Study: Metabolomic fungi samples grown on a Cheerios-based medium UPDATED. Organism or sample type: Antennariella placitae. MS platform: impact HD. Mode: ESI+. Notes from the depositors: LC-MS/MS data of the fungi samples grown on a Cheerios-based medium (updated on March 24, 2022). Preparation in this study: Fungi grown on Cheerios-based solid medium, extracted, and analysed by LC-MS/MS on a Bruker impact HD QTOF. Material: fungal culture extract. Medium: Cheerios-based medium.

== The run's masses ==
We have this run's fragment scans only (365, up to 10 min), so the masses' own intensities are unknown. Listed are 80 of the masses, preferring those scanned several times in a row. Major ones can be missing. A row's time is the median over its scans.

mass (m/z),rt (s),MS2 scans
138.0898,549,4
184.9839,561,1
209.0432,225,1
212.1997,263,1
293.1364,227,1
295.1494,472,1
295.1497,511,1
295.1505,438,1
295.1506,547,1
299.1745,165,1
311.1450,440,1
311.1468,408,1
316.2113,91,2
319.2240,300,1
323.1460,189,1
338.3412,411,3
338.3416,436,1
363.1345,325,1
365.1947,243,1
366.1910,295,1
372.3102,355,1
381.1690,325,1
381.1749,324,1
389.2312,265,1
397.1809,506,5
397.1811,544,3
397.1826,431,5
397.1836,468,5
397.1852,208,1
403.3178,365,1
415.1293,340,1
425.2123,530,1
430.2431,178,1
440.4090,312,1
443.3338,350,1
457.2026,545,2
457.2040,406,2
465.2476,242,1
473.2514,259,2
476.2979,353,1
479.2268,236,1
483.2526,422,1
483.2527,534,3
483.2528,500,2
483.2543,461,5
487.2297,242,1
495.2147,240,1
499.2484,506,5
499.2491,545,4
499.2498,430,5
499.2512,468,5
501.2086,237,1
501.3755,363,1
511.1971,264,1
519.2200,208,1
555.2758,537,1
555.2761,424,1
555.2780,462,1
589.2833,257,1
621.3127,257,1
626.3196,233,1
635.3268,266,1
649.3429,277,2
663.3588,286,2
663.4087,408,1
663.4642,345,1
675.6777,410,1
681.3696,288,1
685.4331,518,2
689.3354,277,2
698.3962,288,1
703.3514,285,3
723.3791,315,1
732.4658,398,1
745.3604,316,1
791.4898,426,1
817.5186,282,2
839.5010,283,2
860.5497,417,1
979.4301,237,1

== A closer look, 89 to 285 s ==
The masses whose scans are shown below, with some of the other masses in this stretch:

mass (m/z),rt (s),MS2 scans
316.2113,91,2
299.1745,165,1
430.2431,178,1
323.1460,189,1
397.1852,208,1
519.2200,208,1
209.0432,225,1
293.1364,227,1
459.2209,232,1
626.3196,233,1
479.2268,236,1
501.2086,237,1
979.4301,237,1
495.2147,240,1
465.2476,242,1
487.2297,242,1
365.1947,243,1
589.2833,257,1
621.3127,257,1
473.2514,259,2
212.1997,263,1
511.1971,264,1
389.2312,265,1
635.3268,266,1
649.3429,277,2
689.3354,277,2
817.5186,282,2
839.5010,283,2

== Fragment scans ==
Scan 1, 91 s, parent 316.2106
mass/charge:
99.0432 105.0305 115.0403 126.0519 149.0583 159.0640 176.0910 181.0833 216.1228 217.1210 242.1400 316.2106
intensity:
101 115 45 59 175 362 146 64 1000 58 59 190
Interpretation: [M+H]+ of C16H29NO5; a weak lead is COC(=O)CCC(=O)OCCN1C(C)(C)CC(O)CC1(C)C or something close to it. (p = 0.52).
Structure candidates for C16H29NO5 [M+H]+, most likely first: 41% COC(=O)CCC(=O)OCCN1C(C)(C)CC(O)CC1(C)C; 7% C=C(CC(=O)OC)OOCCN1C(C)(C)CC(O)CC1(C)C; 5% COC(=O)CCC(=O)OCCN1C(C)(C)CCC(O)C1(C)C; 47% not listed
Assigned peaks: 99.0432: C5H7O2+; 149.0583: C9H9O2+; 159.0640: C7H11O4+; 176.0910: C7H14NO4+; 216.1228: C10H18NO4+; 217.1210: C14H17O2+; 242.1400: C12H20NO4+; 316.2106: C16H30NO5+ precursor

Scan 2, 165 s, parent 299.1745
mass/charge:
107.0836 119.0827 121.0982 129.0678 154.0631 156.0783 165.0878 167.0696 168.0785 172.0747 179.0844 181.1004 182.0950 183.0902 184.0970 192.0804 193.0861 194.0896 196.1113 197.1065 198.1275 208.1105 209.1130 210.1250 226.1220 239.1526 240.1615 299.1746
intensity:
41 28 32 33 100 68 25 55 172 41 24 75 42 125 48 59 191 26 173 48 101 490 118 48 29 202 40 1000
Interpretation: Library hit: Roquefortine A; C18H22N2O2; [M+H]+; CC(=O)OC1C(C)CN(C)C2Cc3c[nH]c4cccc(c34)C12.
Assigned peaks: 172.0747: C11H10NO+; 179.0844: C14H11+; 181.1004: C14H13+; 182.0950: C13H12N+; 183.0902: C12H11N2+; 196.1113: C14H14N+; 197.1065: C13H13N2+; 198.1275: C14H16N+; 208.1105: C15H14N+; 226.1220: C15H16NO+; 239.1526: C16H19N2+ (piece *C1C(C)CN(C)C2Cc3c[nH]c4cccc(c34)C12); 299.1746: C18H23N2O2+ precursor

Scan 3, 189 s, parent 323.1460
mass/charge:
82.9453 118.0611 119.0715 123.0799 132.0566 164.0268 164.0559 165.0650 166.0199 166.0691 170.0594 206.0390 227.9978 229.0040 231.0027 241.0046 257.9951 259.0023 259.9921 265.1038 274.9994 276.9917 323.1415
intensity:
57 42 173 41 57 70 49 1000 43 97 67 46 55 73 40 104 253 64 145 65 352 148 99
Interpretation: Best ion formula, uncertain: C15H24NaO6+. This spectrum alone may not be enough to confirm it. Much of the strong signal is not assigned to this ion.

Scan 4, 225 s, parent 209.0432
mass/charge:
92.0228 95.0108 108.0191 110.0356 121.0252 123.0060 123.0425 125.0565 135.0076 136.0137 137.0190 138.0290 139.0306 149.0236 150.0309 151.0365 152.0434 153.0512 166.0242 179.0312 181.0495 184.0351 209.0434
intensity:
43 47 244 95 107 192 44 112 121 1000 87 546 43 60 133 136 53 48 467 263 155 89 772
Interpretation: Losses from the precursor: CH2O to 179.0312. Fragments with one fitting formula: 138.0290 C5H4N3O2+. No confident formula. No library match.

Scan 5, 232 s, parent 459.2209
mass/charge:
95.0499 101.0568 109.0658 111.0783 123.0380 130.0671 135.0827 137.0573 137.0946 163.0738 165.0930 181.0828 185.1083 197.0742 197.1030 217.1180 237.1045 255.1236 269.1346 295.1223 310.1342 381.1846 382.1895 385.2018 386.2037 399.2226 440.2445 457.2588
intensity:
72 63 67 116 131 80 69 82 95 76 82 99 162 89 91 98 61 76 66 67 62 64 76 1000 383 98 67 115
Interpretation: Fragments with one fitting formula: 109.0658 C7H9O+, 95.0499 C6H7O+. No confident formula. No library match.

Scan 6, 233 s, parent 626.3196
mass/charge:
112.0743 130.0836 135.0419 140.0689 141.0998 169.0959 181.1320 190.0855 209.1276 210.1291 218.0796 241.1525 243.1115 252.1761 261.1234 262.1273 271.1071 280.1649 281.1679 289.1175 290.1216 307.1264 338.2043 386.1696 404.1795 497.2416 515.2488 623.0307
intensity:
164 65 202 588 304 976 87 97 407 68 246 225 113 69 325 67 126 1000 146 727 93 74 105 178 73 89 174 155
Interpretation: Likely formula C32H43N5O8 ([M+H]+, ion C32H44N5O8+). (p = 0.79). Class: Peptidomimetics.
Assigned peaks: 135.0419: C6H5N3O+•; 140.0689: C5H8N4O+•; 169.0959: C8H13N2O2+; 190.0855: C11H12NO2+; 209.1276: C11H17N2O2+; 243.1115: C14H15N2O2+; 261.1234: C14H17N2O3+; 271.1071: C15H15N2O3+; 280.1649: C14H22N3O3+; 289.1175: C15H17N2O4+; 386.1696: C20H24N3O5+; 515.2488: C26H35N4O7+

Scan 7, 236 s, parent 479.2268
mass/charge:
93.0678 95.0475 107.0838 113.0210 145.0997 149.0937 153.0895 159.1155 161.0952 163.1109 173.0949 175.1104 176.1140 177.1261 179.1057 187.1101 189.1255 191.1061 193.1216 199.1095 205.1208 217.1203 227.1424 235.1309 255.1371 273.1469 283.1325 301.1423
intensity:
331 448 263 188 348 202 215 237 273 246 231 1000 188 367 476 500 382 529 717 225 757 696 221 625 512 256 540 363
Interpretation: Best ion formula, uncertain: C25H35O9+. (p = 0.60).
Assigned peaks: 145.0997: C11H13+; 153.0895: C9H13O2+; 159.1155: C12H15+; 161.0952: C11H13O+; 163.1109: C11H15O+; 173.0949: C12H13O+; 175.1104: C12H15O+; 177.1261: C12H17O+; 179.1057: C11H15O2+; 187.1101: C13H15O+; 191.1061: C12H15O2+; 193.1216: C12H17O2+; 205.1208: C13H17O2+; 217.1203: C14H17O2+; 227.1424: C16H19O+; 235.1309: C14H19O3+; 255.1371: C17H19O2+; 273.1469: C17H21O3+; 283.1325: C18H19O3+; 301.1423: C18H21O4+

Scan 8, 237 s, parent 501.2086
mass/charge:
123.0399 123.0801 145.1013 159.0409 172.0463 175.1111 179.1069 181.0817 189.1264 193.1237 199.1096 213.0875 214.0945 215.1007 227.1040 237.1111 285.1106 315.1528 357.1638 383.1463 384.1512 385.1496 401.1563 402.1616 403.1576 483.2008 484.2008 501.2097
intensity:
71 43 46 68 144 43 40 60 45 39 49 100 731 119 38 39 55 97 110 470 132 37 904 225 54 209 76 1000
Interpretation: Fragments with one fitting formula: 145.1013 C11H13+. Ranked ion formulas (unconfirmed): C22H33N2O11+ 0.43. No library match.

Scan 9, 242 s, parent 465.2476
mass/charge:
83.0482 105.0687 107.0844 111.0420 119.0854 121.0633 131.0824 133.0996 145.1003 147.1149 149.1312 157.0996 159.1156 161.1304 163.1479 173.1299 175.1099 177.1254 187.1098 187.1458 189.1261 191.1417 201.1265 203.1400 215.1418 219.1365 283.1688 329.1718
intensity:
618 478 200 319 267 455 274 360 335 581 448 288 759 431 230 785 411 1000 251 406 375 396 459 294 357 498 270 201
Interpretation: Ion formula C25H37O8+; adduct and structure open. (p = 0.99).
Assigned peaks: 83.0482: C5H7O+; 105.0687: C8H9+; 107.0844: C8H11+; 119.0854: C9H11+; 145.1003: C11H13+; 149.1312: C11H17+; 157.0996: C12H13+; 159.1156: C12H15+; 163.1479: C12H19+; 189.1261: C13H17O+; 191.1417: C13H19O+; 201.1265: C14H17O+; 215.1418: C15H19O+; 219.1365: C14H19O2+; 283.1688: C19H23O2+; 329.1718: C20H25O4+

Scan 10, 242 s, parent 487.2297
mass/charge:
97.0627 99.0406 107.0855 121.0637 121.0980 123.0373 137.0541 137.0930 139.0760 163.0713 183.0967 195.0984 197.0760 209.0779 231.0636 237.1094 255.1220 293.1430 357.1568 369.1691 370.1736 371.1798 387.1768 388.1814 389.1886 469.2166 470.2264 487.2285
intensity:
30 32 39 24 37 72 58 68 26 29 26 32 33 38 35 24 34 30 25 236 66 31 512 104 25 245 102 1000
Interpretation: Best ion formula, uncertain: C25H36NaO8+. (p = 0.79).
Assigned peaks: 97.0627: C4H10NaO+; 99.0406: C3H8NaO2+; 107.0855: C8H11+; 137.0930: C7H14NaO+; 139.0760: C8H11O2+; 469.2166: C25H34NaO7+; 470.2264: C25H35NaO7+•; 487.2285: C25H36NaO8+ precursor

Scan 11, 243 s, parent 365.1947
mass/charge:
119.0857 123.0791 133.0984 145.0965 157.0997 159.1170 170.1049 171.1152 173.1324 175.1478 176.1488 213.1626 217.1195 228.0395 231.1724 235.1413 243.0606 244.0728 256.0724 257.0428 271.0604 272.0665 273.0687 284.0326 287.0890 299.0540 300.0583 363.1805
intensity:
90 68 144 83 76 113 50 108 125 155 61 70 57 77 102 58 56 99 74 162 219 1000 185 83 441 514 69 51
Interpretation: Fragments with one fitting formula: 173.1324 C13H17+, 159.1170 C12H15+, 145.0965 C6H13N2O2+, 119.0857 C9H11+. No confident formula. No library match.

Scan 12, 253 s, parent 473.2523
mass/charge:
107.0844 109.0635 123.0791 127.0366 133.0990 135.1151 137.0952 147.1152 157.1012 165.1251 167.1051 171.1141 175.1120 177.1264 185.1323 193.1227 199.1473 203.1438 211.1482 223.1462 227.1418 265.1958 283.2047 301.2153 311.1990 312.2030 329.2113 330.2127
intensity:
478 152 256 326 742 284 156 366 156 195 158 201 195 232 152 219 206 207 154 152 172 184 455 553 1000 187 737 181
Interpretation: Best ion formula, uncertain: C27H37O7+. (p = 0.53).
Assigned peaks: 107.0844: C8H11+; 109.0635: C7H9O+; 137.0952: C9H13O+; 157.1012: C12H13+; 167.1051: C10H15O2+; 175.1120: C12H15O+; 177.1264: C12H17O+; 185.1323: C14H17+; 193.1227: C12H17O2+; 199.1473: C15H19+; 203.1438: C14H19O+; 211.1482: C16H19+; 223.1462: C17H19+; 227.1418: C16H19O+; 265.1958: C20H25+; 283.2047: C20H27O+; 301.2153: C20H29O2+; 311.1990: C21H27O2+; 329.2113: C21H29O3+

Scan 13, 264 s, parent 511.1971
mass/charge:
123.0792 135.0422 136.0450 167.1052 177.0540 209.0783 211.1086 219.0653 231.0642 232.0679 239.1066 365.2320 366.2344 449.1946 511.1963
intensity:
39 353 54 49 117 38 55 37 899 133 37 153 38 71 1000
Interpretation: Likely formula C28H30O9 ([M+H]+, ion C28H31O9+). (p = 0.91).
Structure candidates for C28H30O9 [M+H]+, most likely first: 34% Terreulactone A, COc1ccc(-c2cc3c(c(=O)o2)CC2(O)C(C)(CCC45OC(=O)C(OC)(C(=O)C24C)C5(C)C)O3)cc1; 23% Millmerranone E, COc1ccc(-c2cc3c(c(=O)o2)CC2(O)C(C)(CCC4(O)C(C)(C)C5=C(OCO5)C(=O)C24C)O3)cc1; 43% not listed
Assigned peaks: 167.1052: C10H15O2+; 177.0540: C10H9O3+; 219.0653: C12H11O4+; 231.0642: C13H11O4+; 239.1066: C16H15O2+; 449.1946: C27H29O6+; 511.1963: C28H31O9+ precursor

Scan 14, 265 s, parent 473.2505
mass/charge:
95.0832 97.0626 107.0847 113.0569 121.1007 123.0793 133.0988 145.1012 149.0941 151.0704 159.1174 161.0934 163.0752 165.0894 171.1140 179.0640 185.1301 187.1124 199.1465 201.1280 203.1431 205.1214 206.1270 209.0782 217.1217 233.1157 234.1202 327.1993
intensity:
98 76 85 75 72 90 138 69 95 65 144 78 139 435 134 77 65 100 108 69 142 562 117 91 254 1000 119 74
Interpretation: Fragments with one fitting formula: 159.1174 C12H15+, 145.1012 C11H13+, 121.1007 C9H13+. Ranked ion formulas (unconfirmed): C25H38NaO7+ 0.14. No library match.

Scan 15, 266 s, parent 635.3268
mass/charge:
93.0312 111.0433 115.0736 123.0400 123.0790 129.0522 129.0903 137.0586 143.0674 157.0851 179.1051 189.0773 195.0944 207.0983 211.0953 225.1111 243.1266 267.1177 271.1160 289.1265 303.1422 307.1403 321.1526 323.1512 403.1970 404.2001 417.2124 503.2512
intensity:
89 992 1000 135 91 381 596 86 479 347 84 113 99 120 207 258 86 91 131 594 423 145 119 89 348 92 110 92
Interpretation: Best ion formula, uncertain: C30H51O14+. (p = 0.55).
Assigned peaks: 111.0433: C6H7O2+; 129.0903: C7H13O2+; 157.0851: C8H13O3+; 179.1051: C11H15O2+; 211.0953: C11H15O4+; 225.1111: C12H17O4+; 267.1177: C21H15+; 271.1160: C13H19O6+; 289.1265: C13H21O7+; 303.1422: C14H23O7+; 307.1403: C13H23O8+; 321.1526: C14H25O8+; 403.1970: C19H31O9+; 417.2124: C20H33O9+; 503.2512: C24H39O11+

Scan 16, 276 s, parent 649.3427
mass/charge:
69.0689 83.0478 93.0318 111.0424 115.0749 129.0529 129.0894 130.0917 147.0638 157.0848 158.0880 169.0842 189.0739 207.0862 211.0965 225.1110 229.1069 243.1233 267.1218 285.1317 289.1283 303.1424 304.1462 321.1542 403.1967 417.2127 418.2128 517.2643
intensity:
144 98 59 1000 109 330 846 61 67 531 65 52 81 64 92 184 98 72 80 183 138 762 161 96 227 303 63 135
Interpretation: Likely formula C31H52O14 ([M+H]+, ion C31H53O14+). (p = 0.73).
Assigned peaks: 69.0689: C5H9+; 83.0478: C5H7O+; 115.0749: C6H11O2+; 147.0638: C6H11O4+; 157.0848: C8H13O3+; 189.0739: C8H13O5+; 207.0862: C8H15O6+; 211.0965: C11H15O4+; 225.1110: C12H17O4+; 229.1069: C11H17O5+; 243.1233: C12H19O5+; 267.1218: C14H19O5+; 285.1317: C14H21O6+; 289.1283: C13H21O7+; 303.1424: C14H23O7+; 321.1542: C14H25O8+; 403.1967: C19H31O9+; 417.2127: C20H33O9+; 517.2643: C25H41O11+

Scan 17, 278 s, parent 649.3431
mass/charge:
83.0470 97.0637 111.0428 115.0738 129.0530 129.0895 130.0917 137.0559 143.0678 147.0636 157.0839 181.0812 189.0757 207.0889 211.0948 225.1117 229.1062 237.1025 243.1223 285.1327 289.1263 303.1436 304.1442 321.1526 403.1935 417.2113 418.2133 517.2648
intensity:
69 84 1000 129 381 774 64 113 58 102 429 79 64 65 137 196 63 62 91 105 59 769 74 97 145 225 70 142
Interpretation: Likely formula C31H52O14 ([M+H]+, ion C31H53O14+). (p = 0.73).
Assigned peaks: 97.0637: C6H9O+; 111.0428: C6H7O2+; 129.0895: C7H13O2+; 189.0757: C8H13O5+; 211.0948: C11H15O4+; 225.1117: C12H17O4+; 229.1062: C11H17O5+; 243.1223: C12H19O5+; 285.1327: C14H21O6+; 289.1263: C13H21O7+; 303.1436: C14H23O7+; 321.1526: C14H25O8+; 403.1935: C19H31O9+; 417.2113: C20H33O9+; 517.2648: C25H41O11+

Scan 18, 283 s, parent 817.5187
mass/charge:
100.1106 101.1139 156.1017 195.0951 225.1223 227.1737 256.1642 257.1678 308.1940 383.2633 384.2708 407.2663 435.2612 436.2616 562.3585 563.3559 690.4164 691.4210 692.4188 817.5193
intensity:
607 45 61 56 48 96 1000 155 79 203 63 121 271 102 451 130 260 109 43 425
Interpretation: Best ion formula, uncertain: C41H69N8O9+. (p = 0.66).
Assigned peaks: 100.1106: C6H14N+; 156.1017: C8H14NO2+; 225.1223: C11H17N2O3+; 256.1642: C12H22N3O3+; 817.5193: C41H69N8O9+ precursor

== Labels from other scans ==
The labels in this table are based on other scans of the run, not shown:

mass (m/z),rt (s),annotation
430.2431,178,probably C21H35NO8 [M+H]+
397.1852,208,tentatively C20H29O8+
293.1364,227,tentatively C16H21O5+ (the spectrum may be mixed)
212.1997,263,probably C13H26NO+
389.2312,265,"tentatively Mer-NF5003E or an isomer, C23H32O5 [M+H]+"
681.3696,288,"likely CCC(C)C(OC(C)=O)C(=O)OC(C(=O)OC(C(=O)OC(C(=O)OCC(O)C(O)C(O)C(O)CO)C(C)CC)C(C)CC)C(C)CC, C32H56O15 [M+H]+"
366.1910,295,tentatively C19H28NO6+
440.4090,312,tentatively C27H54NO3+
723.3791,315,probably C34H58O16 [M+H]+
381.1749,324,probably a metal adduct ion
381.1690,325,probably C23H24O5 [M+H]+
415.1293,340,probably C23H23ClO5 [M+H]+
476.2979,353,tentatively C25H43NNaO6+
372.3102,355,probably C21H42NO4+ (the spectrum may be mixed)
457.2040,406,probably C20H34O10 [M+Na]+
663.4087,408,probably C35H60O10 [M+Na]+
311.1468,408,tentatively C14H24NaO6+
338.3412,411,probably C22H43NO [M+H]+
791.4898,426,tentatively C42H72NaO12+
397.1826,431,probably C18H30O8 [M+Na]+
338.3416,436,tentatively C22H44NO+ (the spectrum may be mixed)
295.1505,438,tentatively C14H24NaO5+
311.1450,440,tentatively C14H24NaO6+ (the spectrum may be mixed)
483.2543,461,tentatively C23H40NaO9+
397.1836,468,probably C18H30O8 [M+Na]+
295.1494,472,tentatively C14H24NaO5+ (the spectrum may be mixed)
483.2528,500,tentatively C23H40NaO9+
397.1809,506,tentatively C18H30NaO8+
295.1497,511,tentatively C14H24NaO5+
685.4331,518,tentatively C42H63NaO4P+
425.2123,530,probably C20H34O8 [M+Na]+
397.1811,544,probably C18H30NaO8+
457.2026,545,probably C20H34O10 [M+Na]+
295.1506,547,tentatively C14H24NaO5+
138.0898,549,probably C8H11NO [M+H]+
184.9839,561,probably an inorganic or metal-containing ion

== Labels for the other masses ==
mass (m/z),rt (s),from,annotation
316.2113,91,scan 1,"tentatively COC(=O)CCC(=O)OCCN1C(C)(C)CC(O)CC1(C)C or an isomer, C16H29NO5 [M+H]+, usually a lab contaminant"
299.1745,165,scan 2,"putatively Roquefortine A, C18H22N2O2 [M+H]+"
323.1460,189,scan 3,tentatively C15H24NaO6+ (the spectrum may be mixed)
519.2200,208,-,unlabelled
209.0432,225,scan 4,unlabelled
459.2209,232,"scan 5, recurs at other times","unlabelled (perhaps background, or a peak's tail)"
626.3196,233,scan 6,probably C32H43N5O8 [M+H]+
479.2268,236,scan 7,tentatively C25H35O9+
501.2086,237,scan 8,unlabelled
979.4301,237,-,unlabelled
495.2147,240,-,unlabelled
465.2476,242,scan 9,C25H37O8+
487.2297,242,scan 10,tentatively C25H36NaO8+
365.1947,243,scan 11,unlabelled
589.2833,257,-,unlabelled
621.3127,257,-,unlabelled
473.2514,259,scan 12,tentatively C27H37O7+
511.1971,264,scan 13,probably C28H30O9 [M+H]+
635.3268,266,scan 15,tentatively C30H51O14+
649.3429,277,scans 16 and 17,probably C31H52O14 [M+H]+
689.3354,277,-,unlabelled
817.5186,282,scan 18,tentatively C41H69N8O9+
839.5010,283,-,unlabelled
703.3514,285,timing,probably [M+Na]+ of the molecule that gives 681.3696 (C32H56O15)
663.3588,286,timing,probably [M+H-H2O]+ of the molecule that gives 681.3696 (C32H56O15)
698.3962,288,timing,probably [M+NH4]+ of the molecule that gives 681.3696 (C32H56O15)
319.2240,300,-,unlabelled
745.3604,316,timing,probably [M+Na]+ of the molecule that gives 723.3791 (C34H58O16)
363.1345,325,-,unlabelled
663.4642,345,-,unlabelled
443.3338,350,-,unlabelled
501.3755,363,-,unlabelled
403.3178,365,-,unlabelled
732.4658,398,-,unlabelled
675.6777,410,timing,probably [2M+H]+ of the molecule that gives 338.3412 (C22H43NO)
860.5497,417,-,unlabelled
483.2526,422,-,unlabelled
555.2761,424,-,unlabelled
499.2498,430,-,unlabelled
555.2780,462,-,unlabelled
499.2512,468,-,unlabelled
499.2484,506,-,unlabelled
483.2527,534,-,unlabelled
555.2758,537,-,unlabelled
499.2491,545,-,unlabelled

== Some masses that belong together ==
- At 288 s, 4 masses probably come from one molecule, likely CCC(C)C(OC(C)=O)C(=O)OC(C(=O)OC(C(=O)OC(C(=O)OCC(O)C(O)C(O)C(O)CO)C(C)CC)C(C)CC)C(C)CC (C32H56O15): 681.3696 [M+H]+, 703.3514 [M+Na]+, 698.3962 [M+NH4]+ and 663.3588 [M+H-H2O]+.
- At 315 s, 2 masses probably come from one molecule, C34H58O16: 723.3791 [M+H]+ and 745.3604 [M+Na]+.
- At 411 s, 2 masses probably come from one molecule, C22H43NO: 338.3412 [M+H]+ and 675.6777 [2M+H]+.